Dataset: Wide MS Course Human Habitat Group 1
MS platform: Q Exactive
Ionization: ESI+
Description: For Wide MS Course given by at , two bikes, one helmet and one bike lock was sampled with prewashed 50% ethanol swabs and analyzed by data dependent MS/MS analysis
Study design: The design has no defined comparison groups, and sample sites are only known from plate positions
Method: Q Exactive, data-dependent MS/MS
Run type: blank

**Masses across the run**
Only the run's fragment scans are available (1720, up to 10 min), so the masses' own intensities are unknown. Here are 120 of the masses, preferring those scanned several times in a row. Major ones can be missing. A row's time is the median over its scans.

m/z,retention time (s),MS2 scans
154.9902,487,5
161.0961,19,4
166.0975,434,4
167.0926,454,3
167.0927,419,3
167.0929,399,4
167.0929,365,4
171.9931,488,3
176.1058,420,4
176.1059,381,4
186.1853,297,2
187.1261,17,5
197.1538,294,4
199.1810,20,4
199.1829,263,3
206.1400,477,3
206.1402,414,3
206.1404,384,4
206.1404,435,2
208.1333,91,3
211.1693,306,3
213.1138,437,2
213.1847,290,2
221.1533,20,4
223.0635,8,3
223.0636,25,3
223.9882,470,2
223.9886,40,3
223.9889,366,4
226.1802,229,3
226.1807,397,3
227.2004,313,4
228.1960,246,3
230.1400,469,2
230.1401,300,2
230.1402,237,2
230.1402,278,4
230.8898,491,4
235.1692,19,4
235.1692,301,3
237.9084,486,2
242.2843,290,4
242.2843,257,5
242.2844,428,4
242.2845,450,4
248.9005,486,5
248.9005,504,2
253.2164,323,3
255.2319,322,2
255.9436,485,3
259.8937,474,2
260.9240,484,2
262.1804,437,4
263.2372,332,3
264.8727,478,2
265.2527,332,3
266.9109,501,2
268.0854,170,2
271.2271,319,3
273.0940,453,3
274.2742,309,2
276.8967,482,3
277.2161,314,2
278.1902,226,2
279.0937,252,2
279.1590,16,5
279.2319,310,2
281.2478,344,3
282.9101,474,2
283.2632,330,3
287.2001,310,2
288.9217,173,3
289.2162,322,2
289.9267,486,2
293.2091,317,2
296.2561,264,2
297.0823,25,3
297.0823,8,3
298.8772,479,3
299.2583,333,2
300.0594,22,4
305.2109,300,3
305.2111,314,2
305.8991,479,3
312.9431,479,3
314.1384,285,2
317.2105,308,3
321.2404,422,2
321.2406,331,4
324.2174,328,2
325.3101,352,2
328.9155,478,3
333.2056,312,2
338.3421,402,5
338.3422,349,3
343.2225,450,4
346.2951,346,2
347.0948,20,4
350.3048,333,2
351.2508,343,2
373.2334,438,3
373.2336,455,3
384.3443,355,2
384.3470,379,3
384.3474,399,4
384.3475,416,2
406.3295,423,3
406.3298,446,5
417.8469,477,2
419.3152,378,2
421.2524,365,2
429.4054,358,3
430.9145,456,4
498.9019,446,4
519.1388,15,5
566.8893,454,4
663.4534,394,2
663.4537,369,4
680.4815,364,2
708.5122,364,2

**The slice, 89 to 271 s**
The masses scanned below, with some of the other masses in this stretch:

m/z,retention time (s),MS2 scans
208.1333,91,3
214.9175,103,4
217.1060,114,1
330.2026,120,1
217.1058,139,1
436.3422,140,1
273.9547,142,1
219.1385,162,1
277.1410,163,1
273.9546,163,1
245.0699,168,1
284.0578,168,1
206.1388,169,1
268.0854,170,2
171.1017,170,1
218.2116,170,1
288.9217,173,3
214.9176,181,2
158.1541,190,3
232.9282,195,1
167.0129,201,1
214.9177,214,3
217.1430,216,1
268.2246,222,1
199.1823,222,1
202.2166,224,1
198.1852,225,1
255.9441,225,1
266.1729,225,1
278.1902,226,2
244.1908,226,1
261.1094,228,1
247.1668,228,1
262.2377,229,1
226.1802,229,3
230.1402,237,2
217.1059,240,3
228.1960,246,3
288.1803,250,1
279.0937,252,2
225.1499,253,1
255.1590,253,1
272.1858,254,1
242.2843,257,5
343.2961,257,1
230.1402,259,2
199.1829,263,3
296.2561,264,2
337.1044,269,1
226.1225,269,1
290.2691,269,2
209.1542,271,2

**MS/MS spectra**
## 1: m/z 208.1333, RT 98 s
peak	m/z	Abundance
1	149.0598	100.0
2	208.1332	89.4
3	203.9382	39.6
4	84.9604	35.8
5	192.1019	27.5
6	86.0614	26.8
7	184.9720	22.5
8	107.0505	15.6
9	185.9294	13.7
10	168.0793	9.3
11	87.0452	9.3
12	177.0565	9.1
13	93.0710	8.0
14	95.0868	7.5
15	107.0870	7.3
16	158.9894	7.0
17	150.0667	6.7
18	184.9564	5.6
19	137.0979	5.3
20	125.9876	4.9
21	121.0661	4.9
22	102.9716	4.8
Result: C12H18NO2+; most likely C12H18NO2 as [M]+. No structure assigned. Estimated probability 0.75.

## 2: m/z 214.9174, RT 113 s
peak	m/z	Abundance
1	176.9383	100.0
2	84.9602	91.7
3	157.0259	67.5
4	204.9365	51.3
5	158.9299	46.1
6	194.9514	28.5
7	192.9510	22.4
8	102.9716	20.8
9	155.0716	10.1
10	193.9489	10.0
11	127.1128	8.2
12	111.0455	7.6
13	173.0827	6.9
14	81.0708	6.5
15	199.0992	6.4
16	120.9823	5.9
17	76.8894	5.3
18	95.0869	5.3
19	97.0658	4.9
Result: Likely inorganic or metal-containing ion. Estimated probability 0.80.

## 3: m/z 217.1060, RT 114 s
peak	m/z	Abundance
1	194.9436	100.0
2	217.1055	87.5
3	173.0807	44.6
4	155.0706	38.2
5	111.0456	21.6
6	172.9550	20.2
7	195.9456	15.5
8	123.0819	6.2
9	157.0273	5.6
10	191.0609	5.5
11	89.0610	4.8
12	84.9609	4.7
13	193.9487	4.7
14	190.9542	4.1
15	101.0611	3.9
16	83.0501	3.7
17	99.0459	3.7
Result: Ion formula probably C9H14N4NaO+. This spectrum alone may not be enough to confirm it.

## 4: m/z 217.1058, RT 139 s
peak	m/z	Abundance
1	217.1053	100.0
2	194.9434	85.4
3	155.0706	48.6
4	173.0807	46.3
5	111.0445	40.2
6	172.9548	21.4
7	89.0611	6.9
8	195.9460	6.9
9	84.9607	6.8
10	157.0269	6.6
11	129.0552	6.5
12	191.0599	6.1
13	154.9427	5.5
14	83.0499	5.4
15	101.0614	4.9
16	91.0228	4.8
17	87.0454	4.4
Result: Ion formula probably C9H14N4NaO+. This spectrum alone may not be enough to confirm it.

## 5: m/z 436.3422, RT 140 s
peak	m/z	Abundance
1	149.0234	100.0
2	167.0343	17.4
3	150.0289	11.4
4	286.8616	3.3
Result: Assigned product ions: 167.0343 C8H7O4+, 149.0234 C8H5O3+. C26H46NO4+; most likely C26H42O4 as [M+NH4]+. No structure assigned. Estimated probability 0.84. Class: Benzene and substituted derivatives.
Chance of each structure for C26H42O4 [M+NH4]+: Dinonyl phthalate, CCCCCCCCCOC(=O)c1ccccc1C(=O)OCCCCCCCCC (10%); dinonan-2-yl benzene-1,3-dicarboxylate, CCCCCCCC(C)OC(=O)c1cccc(C(=O)OC(C)CCCCCCC)c1 (3%); Di(2,6-dimethyl-4-heptyl) phthalate, CC(C)CC(CC(C)C)OC(=O)c1ccccc1C(=O)OC(CC(C)C)CC(C)C (3%); something else (84%)

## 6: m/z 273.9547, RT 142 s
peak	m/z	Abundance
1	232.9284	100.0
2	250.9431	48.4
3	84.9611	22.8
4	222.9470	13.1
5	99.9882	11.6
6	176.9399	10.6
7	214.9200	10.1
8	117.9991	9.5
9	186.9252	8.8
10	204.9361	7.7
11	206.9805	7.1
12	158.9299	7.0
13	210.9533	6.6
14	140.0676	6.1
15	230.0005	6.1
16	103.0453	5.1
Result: Likely inorganic or metal-containing ion. Estimated probability 0.80.

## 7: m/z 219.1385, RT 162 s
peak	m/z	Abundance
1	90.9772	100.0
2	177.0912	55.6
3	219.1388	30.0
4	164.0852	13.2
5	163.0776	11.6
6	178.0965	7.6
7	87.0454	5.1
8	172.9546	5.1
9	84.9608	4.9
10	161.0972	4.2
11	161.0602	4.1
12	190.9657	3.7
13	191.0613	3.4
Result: The ion is C14H19O2+. This scan alone may not settle the call. Much of the strong signal is not assigned to this ion.

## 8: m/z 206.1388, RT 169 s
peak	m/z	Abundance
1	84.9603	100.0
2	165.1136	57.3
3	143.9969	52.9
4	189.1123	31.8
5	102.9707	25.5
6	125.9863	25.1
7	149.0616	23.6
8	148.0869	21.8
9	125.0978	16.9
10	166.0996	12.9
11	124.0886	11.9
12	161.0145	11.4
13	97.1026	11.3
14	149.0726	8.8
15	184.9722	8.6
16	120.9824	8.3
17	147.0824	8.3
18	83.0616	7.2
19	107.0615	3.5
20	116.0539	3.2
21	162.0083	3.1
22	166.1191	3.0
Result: The ion is C9H20NO4+. Much of the strong signal is not assigned to this ion.

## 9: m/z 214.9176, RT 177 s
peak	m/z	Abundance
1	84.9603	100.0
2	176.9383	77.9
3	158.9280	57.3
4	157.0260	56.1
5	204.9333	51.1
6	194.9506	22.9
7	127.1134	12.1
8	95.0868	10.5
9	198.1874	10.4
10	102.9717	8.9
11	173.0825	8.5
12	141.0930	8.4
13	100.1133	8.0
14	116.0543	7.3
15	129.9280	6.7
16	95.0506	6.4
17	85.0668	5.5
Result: Likely inorganic or metal-containing ion. Estimated probability 0.80.

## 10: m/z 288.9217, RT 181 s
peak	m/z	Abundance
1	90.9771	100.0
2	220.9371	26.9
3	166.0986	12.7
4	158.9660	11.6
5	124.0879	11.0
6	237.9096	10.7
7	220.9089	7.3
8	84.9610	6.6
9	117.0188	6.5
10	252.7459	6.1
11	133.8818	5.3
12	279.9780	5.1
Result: Likely inorganic or metal-containing ion. Estimated probability 0.80.

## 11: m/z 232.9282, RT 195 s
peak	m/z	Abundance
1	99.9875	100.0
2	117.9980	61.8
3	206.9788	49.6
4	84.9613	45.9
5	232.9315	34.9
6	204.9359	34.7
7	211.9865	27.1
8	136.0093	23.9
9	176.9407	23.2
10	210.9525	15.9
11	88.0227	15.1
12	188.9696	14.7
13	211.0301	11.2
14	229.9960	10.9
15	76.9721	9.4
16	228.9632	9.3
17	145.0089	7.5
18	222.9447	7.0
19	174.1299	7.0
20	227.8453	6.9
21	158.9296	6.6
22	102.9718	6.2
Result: Likely inorganic or metal-containing ion. Estimated probability 0.80.

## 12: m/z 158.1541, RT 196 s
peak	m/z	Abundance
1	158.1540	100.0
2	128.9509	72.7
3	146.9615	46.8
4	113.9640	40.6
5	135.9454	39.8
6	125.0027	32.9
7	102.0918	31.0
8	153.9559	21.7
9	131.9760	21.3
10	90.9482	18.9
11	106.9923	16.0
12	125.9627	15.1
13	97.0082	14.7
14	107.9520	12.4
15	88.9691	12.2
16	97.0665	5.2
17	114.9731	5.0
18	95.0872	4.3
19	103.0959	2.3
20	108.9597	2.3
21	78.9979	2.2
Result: Ion formula probably C9H20NO+. Much of the strong signal is not assigned to this ion.

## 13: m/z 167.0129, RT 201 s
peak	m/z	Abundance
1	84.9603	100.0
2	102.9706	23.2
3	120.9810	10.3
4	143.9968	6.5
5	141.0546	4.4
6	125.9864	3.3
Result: Likely inorganic or metal-containing ion. Estimated probability 0.80.

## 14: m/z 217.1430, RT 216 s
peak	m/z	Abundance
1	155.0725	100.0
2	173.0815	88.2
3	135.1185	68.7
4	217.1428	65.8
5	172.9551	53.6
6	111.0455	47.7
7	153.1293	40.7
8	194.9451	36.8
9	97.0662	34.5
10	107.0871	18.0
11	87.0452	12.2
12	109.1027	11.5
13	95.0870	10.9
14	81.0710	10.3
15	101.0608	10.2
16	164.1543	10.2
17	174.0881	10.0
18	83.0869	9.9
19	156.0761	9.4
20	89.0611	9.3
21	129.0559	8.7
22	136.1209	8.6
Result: The ion is C11H21O4+. This scan alone may not settle the call.

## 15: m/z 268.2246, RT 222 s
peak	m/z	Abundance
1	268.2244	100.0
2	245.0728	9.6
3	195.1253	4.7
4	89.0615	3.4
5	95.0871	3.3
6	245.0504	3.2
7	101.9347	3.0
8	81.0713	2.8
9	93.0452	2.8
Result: The ion is C14H31NNaO2+. Another ion of the same compound would help confirm this.

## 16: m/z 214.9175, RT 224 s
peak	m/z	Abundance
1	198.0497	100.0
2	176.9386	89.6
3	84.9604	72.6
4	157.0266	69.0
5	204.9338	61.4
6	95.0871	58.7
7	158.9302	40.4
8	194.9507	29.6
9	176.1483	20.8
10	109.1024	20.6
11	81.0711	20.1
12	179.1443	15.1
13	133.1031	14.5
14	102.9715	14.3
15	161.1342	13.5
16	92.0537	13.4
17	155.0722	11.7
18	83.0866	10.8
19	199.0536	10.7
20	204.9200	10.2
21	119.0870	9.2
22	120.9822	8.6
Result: Likely inorganic or metal-containing ion. This scan alone may not settle the call. Estimated probability 0.78.

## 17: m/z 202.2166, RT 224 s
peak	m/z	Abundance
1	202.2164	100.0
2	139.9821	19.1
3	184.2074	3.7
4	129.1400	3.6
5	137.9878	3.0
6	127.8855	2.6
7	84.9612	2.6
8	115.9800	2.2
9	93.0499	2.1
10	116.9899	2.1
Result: Ion formula probably C12H28NO+.

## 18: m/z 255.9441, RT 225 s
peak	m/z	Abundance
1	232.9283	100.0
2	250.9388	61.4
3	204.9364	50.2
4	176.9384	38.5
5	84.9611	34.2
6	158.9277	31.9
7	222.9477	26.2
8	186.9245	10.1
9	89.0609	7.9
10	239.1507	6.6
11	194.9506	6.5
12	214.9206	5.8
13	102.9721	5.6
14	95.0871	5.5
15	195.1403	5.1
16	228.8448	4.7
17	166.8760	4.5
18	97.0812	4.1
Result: Likely inorganic or metal-containing ion. Estimated probability 0.80.

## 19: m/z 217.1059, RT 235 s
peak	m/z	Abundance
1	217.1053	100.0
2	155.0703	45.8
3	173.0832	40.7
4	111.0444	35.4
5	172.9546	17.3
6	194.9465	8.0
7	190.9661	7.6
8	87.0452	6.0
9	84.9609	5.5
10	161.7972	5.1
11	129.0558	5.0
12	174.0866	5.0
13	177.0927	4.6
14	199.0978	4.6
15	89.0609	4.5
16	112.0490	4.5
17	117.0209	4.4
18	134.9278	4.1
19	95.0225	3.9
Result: Ion formula probably C9H14N4NaO+. This spectrum alone may not be enough to confirm it.

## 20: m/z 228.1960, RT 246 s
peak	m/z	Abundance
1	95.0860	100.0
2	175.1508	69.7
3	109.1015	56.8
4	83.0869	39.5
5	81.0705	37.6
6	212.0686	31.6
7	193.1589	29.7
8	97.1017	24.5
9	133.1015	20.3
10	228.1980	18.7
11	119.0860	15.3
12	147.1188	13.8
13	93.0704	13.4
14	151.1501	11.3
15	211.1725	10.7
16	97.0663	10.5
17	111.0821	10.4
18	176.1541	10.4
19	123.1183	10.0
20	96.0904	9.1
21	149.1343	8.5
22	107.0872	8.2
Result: The ion is C13H26NO2+. This scan alone may not settle the call. Estimated probability 0.95.

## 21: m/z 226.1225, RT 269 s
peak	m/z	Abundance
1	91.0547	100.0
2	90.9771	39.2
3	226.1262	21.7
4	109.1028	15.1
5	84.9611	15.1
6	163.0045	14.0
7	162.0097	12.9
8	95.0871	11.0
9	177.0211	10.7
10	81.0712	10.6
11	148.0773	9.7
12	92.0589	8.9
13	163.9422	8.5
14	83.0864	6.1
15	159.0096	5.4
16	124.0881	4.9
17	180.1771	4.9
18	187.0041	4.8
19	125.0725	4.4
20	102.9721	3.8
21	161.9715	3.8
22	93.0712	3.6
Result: The ion is C15H16NO+. This scan alone may not settle the call.

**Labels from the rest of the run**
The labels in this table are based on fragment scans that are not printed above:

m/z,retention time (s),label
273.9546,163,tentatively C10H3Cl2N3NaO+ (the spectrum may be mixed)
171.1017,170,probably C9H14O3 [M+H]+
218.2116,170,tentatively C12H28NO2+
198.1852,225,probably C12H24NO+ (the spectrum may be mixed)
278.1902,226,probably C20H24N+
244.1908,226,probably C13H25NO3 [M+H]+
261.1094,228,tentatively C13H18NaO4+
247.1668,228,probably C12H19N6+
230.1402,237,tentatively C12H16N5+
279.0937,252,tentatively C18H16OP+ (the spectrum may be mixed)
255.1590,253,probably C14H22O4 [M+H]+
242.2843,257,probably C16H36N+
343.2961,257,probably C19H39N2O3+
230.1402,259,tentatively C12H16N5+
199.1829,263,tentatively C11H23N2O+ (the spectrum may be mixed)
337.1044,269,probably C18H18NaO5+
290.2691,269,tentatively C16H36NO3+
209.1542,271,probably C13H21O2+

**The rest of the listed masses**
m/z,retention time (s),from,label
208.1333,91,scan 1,probably C12H18NO2 [M]+
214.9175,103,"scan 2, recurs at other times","probably an inorganic or metal-containing ion (perhaps background, or a peak's tail)"
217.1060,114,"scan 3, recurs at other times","tentatively C9H14N4NaO+ (perhaps background, or a peak's tail)"
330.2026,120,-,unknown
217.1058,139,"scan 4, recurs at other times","tentatively C9H14N4NaO+ (perhaps background, or a peak's tail)"
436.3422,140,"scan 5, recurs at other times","probably C26H42O4 [M+NH4]+ (perhaps background, or a peak's tail)"
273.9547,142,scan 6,probably an inorganic or metal-containing ion
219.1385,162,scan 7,probably C14H19O2+ (the spectrum may be mixed)
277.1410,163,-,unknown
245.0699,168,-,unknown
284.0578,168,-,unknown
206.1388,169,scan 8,probably C9H20NO4+ (the spectrum may be mixed)
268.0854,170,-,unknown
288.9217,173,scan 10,probably an inorganic or metal-containing ion
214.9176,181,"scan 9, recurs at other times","probably an inorganic or metal-containing ion (perhaps background, or a peak's tail)"
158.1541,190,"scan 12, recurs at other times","tentatively C9H20NO+ (the spectrum may be mixed) (perhaps background, or a peak's tail)"
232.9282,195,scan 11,probably an inorganic or metal-containing ion
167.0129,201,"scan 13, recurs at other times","probably an inorganic or metal-containing ion (perhaps background, or a peak's tail)"
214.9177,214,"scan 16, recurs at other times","probably an inorganic or metal-containing ion (perhaps background, or a peak's tail)"
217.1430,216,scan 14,probably C11H21O4+
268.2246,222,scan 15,probably C14H31NNaO2+
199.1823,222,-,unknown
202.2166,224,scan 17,tentatively C12H28NO+
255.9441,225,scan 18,probably an inorganic or metal-containing ion
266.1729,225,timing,probably [M+Na]+ of the molecule that gives 244.1908 (C13H25NO3)
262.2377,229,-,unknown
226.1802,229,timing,probably [M+H-H2O]+ of the molecule that gives 244.1908 (C13H25NO3)
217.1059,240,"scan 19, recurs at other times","tentatively C9H14N4NaO+ (perhaps background, or a peak's tail)"
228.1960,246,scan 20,probably C13H26NO2+
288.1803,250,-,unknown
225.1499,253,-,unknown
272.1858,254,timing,probably [M+NH4]+ of the molecule that gives 255.1590 (C14H22O4)
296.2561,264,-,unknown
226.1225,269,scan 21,probably C15H16NO+

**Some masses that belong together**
- At 226 s, 3 masses probably come from one molecule, C13H25NO3: 244.1908 [M+H]+, 266.1729 [M+Na]+ and 226.1802 [M+H-H2O]+.
- At 253 s, 2 masses probably come from one molecule, C14H22O4: 255.1590 [M+H]+ and 272.1858 [M+NH4]+.